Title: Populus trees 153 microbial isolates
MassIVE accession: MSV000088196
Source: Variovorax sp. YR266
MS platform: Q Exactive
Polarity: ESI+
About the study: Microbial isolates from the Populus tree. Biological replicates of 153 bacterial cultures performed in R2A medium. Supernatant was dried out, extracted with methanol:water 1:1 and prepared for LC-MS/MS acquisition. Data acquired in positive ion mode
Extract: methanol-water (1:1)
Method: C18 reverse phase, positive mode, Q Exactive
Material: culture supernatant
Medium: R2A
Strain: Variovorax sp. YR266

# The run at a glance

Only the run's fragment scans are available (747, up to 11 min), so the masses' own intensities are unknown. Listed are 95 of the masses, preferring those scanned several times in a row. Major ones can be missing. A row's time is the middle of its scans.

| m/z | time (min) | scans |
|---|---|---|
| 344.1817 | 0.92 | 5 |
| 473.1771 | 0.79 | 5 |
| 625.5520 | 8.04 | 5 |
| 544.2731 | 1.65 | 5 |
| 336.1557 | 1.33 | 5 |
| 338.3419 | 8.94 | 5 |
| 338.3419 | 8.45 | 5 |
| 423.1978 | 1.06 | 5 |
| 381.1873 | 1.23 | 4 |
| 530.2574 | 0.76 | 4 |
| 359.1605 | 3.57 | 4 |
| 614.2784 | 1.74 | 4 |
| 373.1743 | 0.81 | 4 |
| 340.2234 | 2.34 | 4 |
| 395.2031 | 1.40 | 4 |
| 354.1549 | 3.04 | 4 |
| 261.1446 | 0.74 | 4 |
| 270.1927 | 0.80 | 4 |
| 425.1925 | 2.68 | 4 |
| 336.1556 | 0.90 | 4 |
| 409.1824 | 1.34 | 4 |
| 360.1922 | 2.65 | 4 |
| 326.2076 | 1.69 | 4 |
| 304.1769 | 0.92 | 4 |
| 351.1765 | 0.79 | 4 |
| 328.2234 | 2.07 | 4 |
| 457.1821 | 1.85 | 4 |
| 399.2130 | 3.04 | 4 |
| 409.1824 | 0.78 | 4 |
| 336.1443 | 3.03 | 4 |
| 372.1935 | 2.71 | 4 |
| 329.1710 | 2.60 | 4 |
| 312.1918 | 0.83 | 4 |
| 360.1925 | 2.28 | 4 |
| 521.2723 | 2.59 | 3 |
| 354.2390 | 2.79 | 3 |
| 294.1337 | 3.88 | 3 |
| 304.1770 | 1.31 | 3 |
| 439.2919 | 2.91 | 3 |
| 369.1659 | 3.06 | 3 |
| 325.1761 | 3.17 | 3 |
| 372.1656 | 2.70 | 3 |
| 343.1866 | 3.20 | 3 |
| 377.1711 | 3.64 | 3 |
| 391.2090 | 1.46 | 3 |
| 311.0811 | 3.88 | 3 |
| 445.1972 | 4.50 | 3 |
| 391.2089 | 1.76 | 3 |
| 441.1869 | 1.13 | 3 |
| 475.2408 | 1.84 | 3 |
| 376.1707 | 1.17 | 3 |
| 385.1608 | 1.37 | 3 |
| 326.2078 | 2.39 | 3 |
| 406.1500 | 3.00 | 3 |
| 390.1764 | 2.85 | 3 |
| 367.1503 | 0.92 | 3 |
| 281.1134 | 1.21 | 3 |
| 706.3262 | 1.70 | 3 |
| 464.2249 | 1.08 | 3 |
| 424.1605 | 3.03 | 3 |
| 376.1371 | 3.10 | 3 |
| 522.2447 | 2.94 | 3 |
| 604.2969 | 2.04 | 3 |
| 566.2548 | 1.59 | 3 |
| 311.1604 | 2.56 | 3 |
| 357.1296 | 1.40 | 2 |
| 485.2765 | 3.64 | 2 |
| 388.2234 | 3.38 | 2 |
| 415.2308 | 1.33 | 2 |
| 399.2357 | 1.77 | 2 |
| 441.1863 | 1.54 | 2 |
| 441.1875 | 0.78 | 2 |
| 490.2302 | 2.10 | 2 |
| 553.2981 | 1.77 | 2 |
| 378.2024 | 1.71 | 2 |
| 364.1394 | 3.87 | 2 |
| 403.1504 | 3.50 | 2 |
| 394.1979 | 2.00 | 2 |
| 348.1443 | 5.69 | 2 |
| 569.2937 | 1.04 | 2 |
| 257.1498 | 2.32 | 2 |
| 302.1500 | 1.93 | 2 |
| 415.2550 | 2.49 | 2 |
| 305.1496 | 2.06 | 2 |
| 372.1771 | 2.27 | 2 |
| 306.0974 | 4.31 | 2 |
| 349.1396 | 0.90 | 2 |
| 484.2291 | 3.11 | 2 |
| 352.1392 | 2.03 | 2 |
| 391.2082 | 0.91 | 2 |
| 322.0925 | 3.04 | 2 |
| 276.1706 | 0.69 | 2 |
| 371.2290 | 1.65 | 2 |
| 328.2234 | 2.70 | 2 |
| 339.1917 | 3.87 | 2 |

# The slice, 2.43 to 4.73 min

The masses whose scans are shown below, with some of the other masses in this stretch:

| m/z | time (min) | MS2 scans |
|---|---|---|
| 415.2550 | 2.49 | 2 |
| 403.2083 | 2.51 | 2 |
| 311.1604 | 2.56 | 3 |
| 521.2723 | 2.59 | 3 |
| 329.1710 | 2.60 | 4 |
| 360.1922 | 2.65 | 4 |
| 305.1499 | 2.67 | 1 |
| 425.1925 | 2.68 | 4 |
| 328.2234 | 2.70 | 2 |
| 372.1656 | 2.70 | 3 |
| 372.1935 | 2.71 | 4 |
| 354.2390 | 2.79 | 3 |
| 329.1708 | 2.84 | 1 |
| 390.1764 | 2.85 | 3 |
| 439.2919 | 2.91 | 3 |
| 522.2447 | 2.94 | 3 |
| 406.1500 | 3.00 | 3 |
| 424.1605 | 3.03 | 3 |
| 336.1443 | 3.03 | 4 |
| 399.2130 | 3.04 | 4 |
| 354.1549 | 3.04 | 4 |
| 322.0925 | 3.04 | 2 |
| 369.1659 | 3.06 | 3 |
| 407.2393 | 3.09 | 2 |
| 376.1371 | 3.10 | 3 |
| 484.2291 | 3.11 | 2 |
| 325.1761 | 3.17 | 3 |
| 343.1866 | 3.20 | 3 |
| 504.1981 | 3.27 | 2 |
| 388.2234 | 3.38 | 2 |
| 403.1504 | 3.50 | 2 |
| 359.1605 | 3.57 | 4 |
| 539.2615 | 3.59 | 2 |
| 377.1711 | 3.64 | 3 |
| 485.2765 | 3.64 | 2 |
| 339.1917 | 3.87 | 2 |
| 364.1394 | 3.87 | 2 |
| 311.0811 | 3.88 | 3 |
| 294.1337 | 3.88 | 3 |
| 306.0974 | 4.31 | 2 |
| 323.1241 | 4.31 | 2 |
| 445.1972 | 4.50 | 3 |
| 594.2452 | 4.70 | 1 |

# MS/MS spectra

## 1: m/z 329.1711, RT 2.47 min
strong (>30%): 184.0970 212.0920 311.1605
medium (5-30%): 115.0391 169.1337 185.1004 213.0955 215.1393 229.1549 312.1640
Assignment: Likely formula C15H24N2O6 ([M+H]+, ion C15H25N2O6+). Confidence 1.00. Class: Carboxylic acids and derivatives.
Annotated peaks: 311.1605 = C15H23N2O5+; 229.1549 = C11H21N2O3+; 215.1393 = C10H19N2O3+; 212.0920 = C10H14NO4+; 184.0970 = C9H14NO3+; 169.1337 = C9H17N2O+; 115.0391 = C5H7O3+
Structure candidates for C15H24N2O6 [M+H]+, most likely first: CC(C)C(NC(=O)C1CCCN1C(=O)CCCC(=O)O)C(=O)O (in silico): 0.21; none of these: 0.79

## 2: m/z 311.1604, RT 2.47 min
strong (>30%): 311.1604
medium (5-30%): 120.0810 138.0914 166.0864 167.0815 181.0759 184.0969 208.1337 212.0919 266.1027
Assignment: Comes out with scan 1, and together they fit one molecule, C15H24N2O6, as [M+H]+ there and [M+H-H2O]+ here. That would make the ion C15H23N2O5+.
Annotated peaks: 311.1604 = precursor; 266.1027 = C13H16NO5+; 212.0919 = C10H14NO4+; 208.1337 = C12H18NO2+; 184.0969 = C9H14NO3+; 181.0759 = C12H9N2+; 167.0815 = C8H11N2O2+; 166.0864 = C9H12NO2+; 138.0914 = C8H12NO+

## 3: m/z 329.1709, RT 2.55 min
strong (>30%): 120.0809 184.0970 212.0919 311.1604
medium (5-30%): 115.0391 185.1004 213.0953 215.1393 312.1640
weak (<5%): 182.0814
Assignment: Likely formula C15H24N2O6 ([M+H]+, ion C15H25N2O6+). Confidence 0.99. Class: Carboxylic acids and derivatives.
Annotated peaks: 311.1604 = C15H23N2O5+; 215.1393 = C10H19N2O3+; 212.0919 = C10H14NO4+; 184.0970 = C9H14NO3+; 182.0814 = C9H12NO3+; 115.0391 = C5H7O3+
Structure candidates for C15H24N2O6 [M+H]+, most likely first: CC(C)C(NC(=O)C1CCCN1C(=O)CCCC(=O)O)C(=O)O (in silico): 0.21; none of these: 0.79

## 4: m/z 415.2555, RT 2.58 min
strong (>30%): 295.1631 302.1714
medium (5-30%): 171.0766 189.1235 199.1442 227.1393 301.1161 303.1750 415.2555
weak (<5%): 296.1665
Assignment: Likely formula C19H34N4O6 ([M+H]+, ion C19H35N4O6+). Confidence 0.93. Class: Carboxylic acids and derivatives.
Annotated peaks: 415.2555 = precursor; 302.1714 = C13H24N3O5+; 227.1393 = C11H19N2O3+; 199.1442 = C10H19N2O2+; 189.1235 = C8H17N2O3+; 171.0766 = C7H11N2O3+

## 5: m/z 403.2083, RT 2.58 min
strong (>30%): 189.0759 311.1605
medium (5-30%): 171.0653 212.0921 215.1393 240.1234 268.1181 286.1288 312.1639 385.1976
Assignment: Likely formula C18H30N2O8 ([M+H]+, ion C18H31N2O8+). Confidence 0.97. Class: Carboxylic acids and derivatives.
Annotated peaks: 385.1976 = C18H29N2O7+; 311.1605 = C15H23N2O5+; 286.1288 = C13H20NO6+; 268.1181 = C13H18NO5+; 240.1234 = C12H18NO4+; 215.1393 = C10H19N2O3+; 212.0921 = C10H14NO4+; 189.0759 = C8H13O5+; 171.0653 = C8H11O4+

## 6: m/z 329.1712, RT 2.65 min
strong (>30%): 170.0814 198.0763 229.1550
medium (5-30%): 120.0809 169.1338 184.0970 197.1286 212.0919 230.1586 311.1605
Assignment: Likely formula C15H24N2O6 ([M+H]+, ion C15H25N2O6+). Confidence 0.95. Class: Carboxylic acids and derivatives.
Annotated peaks: 311.1605 = C15H23N2O5+; 229.1550 = C11H21N2O3+; 212.0919 = C10H14NO4+; 198.0763 = C9H12NO4+; 197.1286 = C10H17N2O2+; 184.0970 = C9H14NO3+; 170.0814 = C8H12NO3+; 169.1338 = C9H17N2O+

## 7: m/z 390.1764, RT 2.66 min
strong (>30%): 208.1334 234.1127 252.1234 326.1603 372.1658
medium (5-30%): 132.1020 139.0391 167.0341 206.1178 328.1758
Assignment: The ion is C17H28NO9+. Confidence 0.99. Class: Carboxylic acids and derivatives.
Annotated peaks: 372.1658 = C17H26NO8+; 328.1758 = C16H26NO6+; 326.1603 = C16H24NO6+; 252.1234 = C13H18NO4+; 208.1334 = C12H18NO2+; 206.1178 = C12H16NO2+; 167.0341 = C8H7O4+; 139.0391 = C7H7O3+; 132.1020 = C6H14NO2+

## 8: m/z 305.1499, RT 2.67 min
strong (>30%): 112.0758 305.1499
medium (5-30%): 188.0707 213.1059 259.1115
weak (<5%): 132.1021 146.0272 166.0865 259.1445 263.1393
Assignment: Likely formula C16H20N2O4 ([M+H]+, ion C16H21N2O4+). Confidence 0.96. Class: Carboxylic acids and derivatives.
Annotated peaks: 305.1499 = precursor; 188.0707 = C11H10NO2+; 166.0865 = C9H12NO2+; 132.1021 = C6H14NO2+; 112.0758 = C6H10NO+
Structure candidates for C16H20N2O4 [M+H]+, most likely first: CC(=O)N1CCCC1C(=O)NC(Cc1ccccc1)C(=O)O: 0.47; none of these: 0.53

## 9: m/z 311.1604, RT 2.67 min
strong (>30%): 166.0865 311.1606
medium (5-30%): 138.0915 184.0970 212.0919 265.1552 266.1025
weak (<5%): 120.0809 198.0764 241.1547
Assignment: This mass peaks at the same time as that of scan 1, and the two masses fit one molecule, C15H24N2O6, as [M+H]+ there and [M+H-H2O]+ here. That would make the ion C15H23N2O5+.
Annotated peaks: 311.1606 = precursor; 266.1025 = C13H16NO5+; 265.1552 = C14H21N2O3+; 241.1547 = C12H21N2O3+; 212.0919 = C10H14NO4+; 198.0764 = C9H12NO4+; 184.0970 = C9H14NO3+; 166.0865 = C9H12NO2+; 138.0915 = C8H12NO+

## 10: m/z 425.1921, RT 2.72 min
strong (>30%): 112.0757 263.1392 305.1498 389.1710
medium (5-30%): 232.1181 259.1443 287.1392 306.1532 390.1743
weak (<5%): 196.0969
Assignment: Likely formula C20H28N2O8 ([M+H]+, ion C20H29N2O8+). Confidence 1.00. Class: Carboxylic acids and derivatives.
Annotated peaks: 389.1710 = C20H25N2O6+; 305.1498 = C16H21N2O4+; 287.1392 = C16H19N2O3+; 263.1392 = C14H19N2O3+; 259.1443 = C15H19N2O2+; 232.1181 = C10H18NO5+; 196.0969 = C10H14NO3+; 112.0757 = C6H10NO+

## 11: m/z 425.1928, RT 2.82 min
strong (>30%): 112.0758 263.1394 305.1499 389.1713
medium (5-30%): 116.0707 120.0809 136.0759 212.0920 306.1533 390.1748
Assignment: Likely formula C20H28N2O8 ([M+H]+, ion C20H29N2O8+). Confidence 0.99. Class: Carboxylic acids and derivatives.
Annotated peaks: 389.1713 = C20H25N2O6+; 305.1499 = C16H21N2O4+; 263.1394 = C14H19N2O3+; 212.0920 = C10H14NO4+; 136.0759 = C8H10NO+; 116.0707 = C5H10NO2+; 112.0758 = C6H10NO+

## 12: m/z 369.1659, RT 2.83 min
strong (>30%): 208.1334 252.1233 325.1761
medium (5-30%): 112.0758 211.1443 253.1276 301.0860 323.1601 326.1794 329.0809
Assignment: Likely formula C17H24N2O7 ([M+H]+, ion C17H25N2O7+). Confidence 0.96.
Annotated peaks: 325.1761 = C16H25N2O5+; 323.1601 = C16H23N2O5+; 252.1233 = C13H18NO4+; 211.1443 = C11H19N2O2+; 208.1334 = C12H18NO2+; 112.0758 = C6H10NO+

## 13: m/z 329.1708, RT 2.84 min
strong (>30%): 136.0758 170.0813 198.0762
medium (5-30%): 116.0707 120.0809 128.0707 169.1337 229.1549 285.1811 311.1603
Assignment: Likely formula C15H24N2O6 ([M+H]+, ion C15H25N2O6+). Confidence 1.00. Class: Carboxylic acids and derivatives.
Annotated peaks: 311.1603 = C15H23N2O5+; 285.1811 = C14H25N2O4+; 229.1549 = C11H21N2O3+; 198.0762 = C9H12NO4+; 170.0813 = C8H12NO3+; 169.1337 = C9H17N2O+; 136.0758 = C8H10NO+; 128.0707 = C6H10NO2+; 116.0707 = C5H10NO2+

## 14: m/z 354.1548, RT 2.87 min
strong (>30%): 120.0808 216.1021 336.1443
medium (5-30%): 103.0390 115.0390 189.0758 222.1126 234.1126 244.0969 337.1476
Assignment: Likely formula C17H23NO7 ([M+H]+, ion C17H24NO7+). Confidence 1.00. Class: Carboxylic acids and derivatives.
Annotated peaks: 336.1443 = C17H22NO6+; 244.0969 = C14H14NO3+; 234.1126 = C13H16NO3+; 222.1126 = C12H16NO3+; 216.1021 = C13H14NO2+; 189.0758 = C8H13O5+; 115.0390 = C5H7O3+; 103.0390 = C4H7O3+

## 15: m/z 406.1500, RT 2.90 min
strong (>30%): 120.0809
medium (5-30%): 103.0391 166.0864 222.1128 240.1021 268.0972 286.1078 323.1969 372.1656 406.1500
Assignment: The ion is C20H24NO8+. Confidence 0.91. Class: Carboxylic acids and derivatives.
Annotated peaks: 406.1500 = precursor; 286.1078 = C16H16NO4+; 268.0972 = C16H14NO3+; 240.1021 = C15H14NO2+; 222.1128 = C12H16NO3+; 166.0864 = C9H12NO2+; 103.0391 = C4H7O3+

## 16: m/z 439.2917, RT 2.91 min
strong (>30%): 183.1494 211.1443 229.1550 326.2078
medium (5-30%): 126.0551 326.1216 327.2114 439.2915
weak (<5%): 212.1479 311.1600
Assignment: Likely formula C22H38N4O5 ([M+H]+, ion C22H39N4O5+). Confidence 1.00. Class: Polypeptides.
Annotated peaks: 439.2915 = precursor; 326.2078 = C16H28N3O4+; 229.1550 = C11H21N2O3+; 211.1443 = C11H19N2O2+; 183.1494 = C10H19N2O+; 126.0551 = C6H8NO2+
Structure candidates for C22H38N4O5 [M+H]+, most likely first: CC(C)CC(N)C(=O)N1CCCC1C(=O)N1CCCC1C(=O)NC(CC(C)C)C(=O)O: 0.09; CCC(C)C(N)C(=O)N1CCCC1C(=O)N1CCCC1C(=O)NC(CC(C)C)C(=O)O (in silico): 0.07; CCC(C)C(NC(=O)C1CCCN1C(=O)C1CCCN1C(=O)C(N)CC(C)C)C(=O)O (in silico): 0.04; CCC(C)C(N)C(=O)N1CCCC1C(=O)N1CCCC1C(=O)NC(C(=O)O)C(C)CC (in silico): 0.04; none of these: 0.76

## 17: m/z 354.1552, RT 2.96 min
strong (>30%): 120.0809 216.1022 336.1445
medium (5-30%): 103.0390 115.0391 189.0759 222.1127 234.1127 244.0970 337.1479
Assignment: Likely formula C17H23NO7 ([M+H]+, ion C17H24NO7+). Confidence 1.00. Class: Carboxylic acids and derivatives.
Annotated peaks: 336.1445 = C17H22NO6+; 244.0970 = C14H14NO3+; 234.1127 = C13H16NO3+; 222.1127 = C12H16NO3+; 216.1022 = C13H14NO2+; 189.0759 = C8H13O5+; 115.0391 = C5H7O3+; 103.0390 = C4H7O3+

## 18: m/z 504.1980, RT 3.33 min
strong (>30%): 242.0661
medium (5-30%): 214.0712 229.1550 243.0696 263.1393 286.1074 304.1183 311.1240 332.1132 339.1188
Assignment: Likely formula C24H29N3O9 ([M+H]+, ion C24H30N3O9+). Confidence 0.85.
Annotated peaks: 339.1188 = C15H19N2O7+; 332.1132 = C17H18NO6+; 311.1240 = C14H19N2O6+; 304.1183 = C16H18NO5+; 286.1074 = C16H16NO4+; 263.1393 = C14H19N2O3+; 242.0661 = C10H12NO6+; 229.1550 = C11H21N2O3+; 214.0712 = C9H12NO5+

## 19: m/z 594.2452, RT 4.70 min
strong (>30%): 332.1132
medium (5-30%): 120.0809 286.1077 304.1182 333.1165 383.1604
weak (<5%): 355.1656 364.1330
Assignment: Tentative formulas, best first: C31H36N3O9+ 0.36; C32H40N3O4S2+ 0.09. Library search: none.

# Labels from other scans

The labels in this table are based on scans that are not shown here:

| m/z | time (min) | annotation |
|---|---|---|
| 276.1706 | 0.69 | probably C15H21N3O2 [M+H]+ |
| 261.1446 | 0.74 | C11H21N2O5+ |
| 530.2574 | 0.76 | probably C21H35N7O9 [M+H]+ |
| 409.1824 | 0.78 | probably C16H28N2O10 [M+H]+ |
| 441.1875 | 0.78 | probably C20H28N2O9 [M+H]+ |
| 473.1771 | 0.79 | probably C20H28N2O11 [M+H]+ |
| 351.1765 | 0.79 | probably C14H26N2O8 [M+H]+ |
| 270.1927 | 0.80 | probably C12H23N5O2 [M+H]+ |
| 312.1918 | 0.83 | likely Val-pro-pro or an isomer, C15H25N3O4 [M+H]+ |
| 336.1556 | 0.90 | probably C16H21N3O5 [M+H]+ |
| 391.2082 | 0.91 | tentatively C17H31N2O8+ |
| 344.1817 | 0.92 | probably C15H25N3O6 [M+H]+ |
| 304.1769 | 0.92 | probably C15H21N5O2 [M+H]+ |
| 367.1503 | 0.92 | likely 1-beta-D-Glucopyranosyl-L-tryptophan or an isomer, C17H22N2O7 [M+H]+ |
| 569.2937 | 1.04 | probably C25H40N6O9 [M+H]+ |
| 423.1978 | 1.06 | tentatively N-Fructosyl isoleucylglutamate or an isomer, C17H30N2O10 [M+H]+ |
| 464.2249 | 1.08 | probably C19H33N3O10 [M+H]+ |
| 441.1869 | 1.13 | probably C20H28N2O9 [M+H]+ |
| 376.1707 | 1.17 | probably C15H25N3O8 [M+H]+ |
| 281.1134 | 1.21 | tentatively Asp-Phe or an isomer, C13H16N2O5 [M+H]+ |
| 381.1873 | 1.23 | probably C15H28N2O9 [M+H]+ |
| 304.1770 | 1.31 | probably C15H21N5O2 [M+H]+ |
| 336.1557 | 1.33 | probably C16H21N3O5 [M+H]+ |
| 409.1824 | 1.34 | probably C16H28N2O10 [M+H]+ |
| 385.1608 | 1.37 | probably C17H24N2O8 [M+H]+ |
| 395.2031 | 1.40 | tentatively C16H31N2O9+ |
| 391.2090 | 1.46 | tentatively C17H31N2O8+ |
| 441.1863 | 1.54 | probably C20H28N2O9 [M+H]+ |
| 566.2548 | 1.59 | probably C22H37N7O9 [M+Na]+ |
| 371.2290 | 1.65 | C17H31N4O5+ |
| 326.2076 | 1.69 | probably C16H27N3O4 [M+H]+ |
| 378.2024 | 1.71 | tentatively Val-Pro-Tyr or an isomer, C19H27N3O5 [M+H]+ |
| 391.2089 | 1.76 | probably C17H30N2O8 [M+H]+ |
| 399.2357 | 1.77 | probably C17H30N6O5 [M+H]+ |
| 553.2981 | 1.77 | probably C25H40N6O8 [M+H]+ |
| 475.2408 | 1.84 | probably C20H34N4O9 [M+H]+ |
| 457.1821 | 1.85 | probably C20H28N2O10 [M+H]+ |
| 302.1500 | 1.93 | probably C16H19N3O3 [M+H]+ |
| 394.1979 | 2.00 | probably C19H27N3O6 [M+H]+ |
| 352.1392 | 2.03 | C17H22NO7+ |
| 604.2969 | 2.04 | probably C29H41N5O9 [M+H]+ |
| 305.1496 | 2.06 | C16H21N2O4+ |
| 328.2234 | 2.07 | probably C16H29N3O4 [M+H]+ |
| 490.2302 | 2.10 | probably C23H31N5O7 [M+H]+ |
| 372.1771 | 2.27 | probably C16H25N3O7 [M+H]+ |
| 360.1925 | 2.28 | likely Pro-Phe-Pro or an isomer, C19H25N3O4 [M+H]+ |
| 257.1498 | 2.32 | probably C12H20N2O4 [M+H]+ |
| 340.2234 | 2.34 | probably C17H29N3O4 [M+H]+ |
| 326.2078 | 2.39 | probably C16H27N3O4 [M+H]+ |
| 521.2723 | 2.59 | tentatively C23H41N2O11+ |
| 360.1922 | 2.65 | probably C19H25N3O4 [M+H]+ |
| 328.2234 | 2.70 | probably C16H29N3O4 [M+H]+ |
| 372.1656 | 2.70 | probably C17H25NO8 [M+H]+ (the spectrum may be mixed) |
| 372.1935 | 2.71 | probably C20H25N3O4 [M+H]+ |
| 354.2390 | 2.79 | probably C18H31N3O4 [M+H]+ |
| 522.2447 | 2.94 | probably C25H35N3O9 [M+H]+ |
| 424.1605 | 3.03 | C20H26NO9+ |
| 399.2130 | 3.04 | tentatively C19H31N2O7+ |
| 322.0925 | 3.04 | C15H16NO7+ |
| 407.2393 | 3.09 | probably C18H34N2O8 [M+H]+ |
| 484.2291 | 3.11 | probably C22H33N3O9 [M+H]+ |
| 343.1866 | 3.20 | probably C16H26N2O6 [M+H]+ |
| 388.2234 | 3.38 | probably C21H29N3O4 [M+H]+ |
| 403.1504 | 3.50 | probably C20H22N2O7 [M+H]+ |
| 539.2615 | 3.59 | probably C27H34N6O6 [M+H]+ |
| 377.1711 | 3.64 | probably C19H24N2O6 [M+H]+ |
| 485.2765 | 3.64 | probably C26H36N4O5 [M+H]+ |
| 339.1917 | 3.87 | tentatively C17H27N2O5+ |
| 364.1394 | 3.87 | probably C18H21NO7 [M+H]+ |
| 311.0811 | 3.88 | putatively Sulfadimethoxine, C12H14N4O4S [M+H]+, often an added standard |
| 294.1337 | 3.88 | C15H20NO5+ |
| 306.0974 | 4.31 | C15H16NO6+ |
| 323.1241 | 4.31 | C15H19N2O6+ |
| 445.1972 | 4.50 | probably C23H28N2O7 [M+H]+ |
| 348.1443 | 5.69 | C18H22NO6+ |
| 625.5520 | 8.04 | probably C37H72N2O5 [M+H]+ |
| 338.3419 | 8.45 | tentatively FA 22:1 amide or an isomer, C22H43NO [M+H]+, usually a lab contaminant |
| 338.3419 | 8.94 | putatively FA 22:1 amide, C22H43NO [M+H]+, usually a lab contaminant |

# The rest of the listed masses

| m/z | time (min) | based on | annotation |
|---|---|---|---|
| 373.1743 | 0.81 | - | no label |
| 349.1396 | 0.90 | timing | probably [M+H-H2O]+ of the molecule that gives 367.1503 (likely 1-beta-D-Glucopyranosyl-L-tryptophan or an isomer) |
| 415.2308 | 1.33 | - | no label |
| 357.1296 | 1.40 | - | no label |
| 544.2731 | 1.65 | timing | probably [M+H]+ of the molecule that gives 566.2548 (C22H37N7O9) |
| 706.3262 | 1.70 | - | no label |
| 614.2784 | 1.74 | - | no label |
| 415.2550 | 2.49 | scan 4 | probably C19H34N4O6 [M+H]+ |
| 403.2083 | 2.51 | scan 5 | probably C18H30N2O8 [M+H]+ |
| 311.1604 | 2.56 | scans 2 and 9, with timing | probably [M+H-H2O]+ of the molecule that gives 329.1710 (C15H24N2O6) |
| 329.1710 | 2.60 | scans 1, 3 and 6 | probably C15H24N2O6 [M+H]+ |
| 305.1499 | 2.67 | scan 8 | probably C16H20N2O4 [M+H]+ |
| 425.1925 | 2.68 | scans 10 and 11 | probably C20H28N2O8 [M+H]+ |
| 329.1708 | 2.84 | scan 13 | probably C15H24N2O6 [M+H]+ |
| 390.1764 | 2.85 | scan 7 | C17H28NO9+ |
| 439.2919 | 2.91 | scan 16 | probably C22H38N4O5 [M+H]+ |
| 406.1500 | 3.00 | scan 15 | C20H24NO8+ |
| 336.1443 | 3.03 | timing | probably [M+H-H2O]+ of the molecule that gives 354.1549 (C17H23NO7) |
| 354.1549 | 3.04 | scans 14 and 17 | probably C17H23NO7 [M+H]+ |
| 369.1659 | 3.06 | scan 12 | probably C17H24N2O7 [M+H]+ |
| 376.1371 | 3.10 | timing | probably [M+Na]+ of the molecule that gives 354.1549 (C17H23NO7) |
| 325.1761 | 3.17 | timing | probably [M+H-H2O]+ of the molecule that gives 343.1866 (C16H26N2O6) |
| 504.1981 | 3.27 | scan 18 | probably C24H29N3O9 [M+H]+ |
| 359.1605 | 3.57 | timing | probably [M+H-H2O]+ of the molecule that gives 377.1711 (C19H24N2O6) |
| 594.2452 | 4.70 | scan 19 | no label |

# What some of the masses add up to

- At 0.92 min, 2 masses probably come from one molecule, likely 1-beta-D-Glucopyranosyl-L-tryptophan or an isomer (C17H22N2O7): 367.1503 [M+H]+ and 349.1396 [M+H-H2O]+.
- At 1.59 min, 2 masses probably come from one molecule, C22H37N7O9: 566.2548 [M+Na]+ and 544.2731 [M+H]+.
- At 2.60 min, 2 masses probably come from one molecule, C15H24N2O6: 329.1710 [M+H]+ and 311.1604 [M+H-H2O]+.
- At 3.04 min, 3 masses probably come from one molecule, C17H23NO7: 354.1549 [M+H]+, 376.1371 [M+Na]+ and 336.1443 [M+H-H2O]+.
- At 3.20 min, 2 masses probably come from one molecule, C16H26N2O6: 343.1866 [M+H]+ and 325.1761 [M+H-H2O]+.
- At 3.64 min, 2 masses probably come from one molecule, C19H24N2O6: 377.1711 [M+H]+ and 359.1605 [M+H-H2O]+.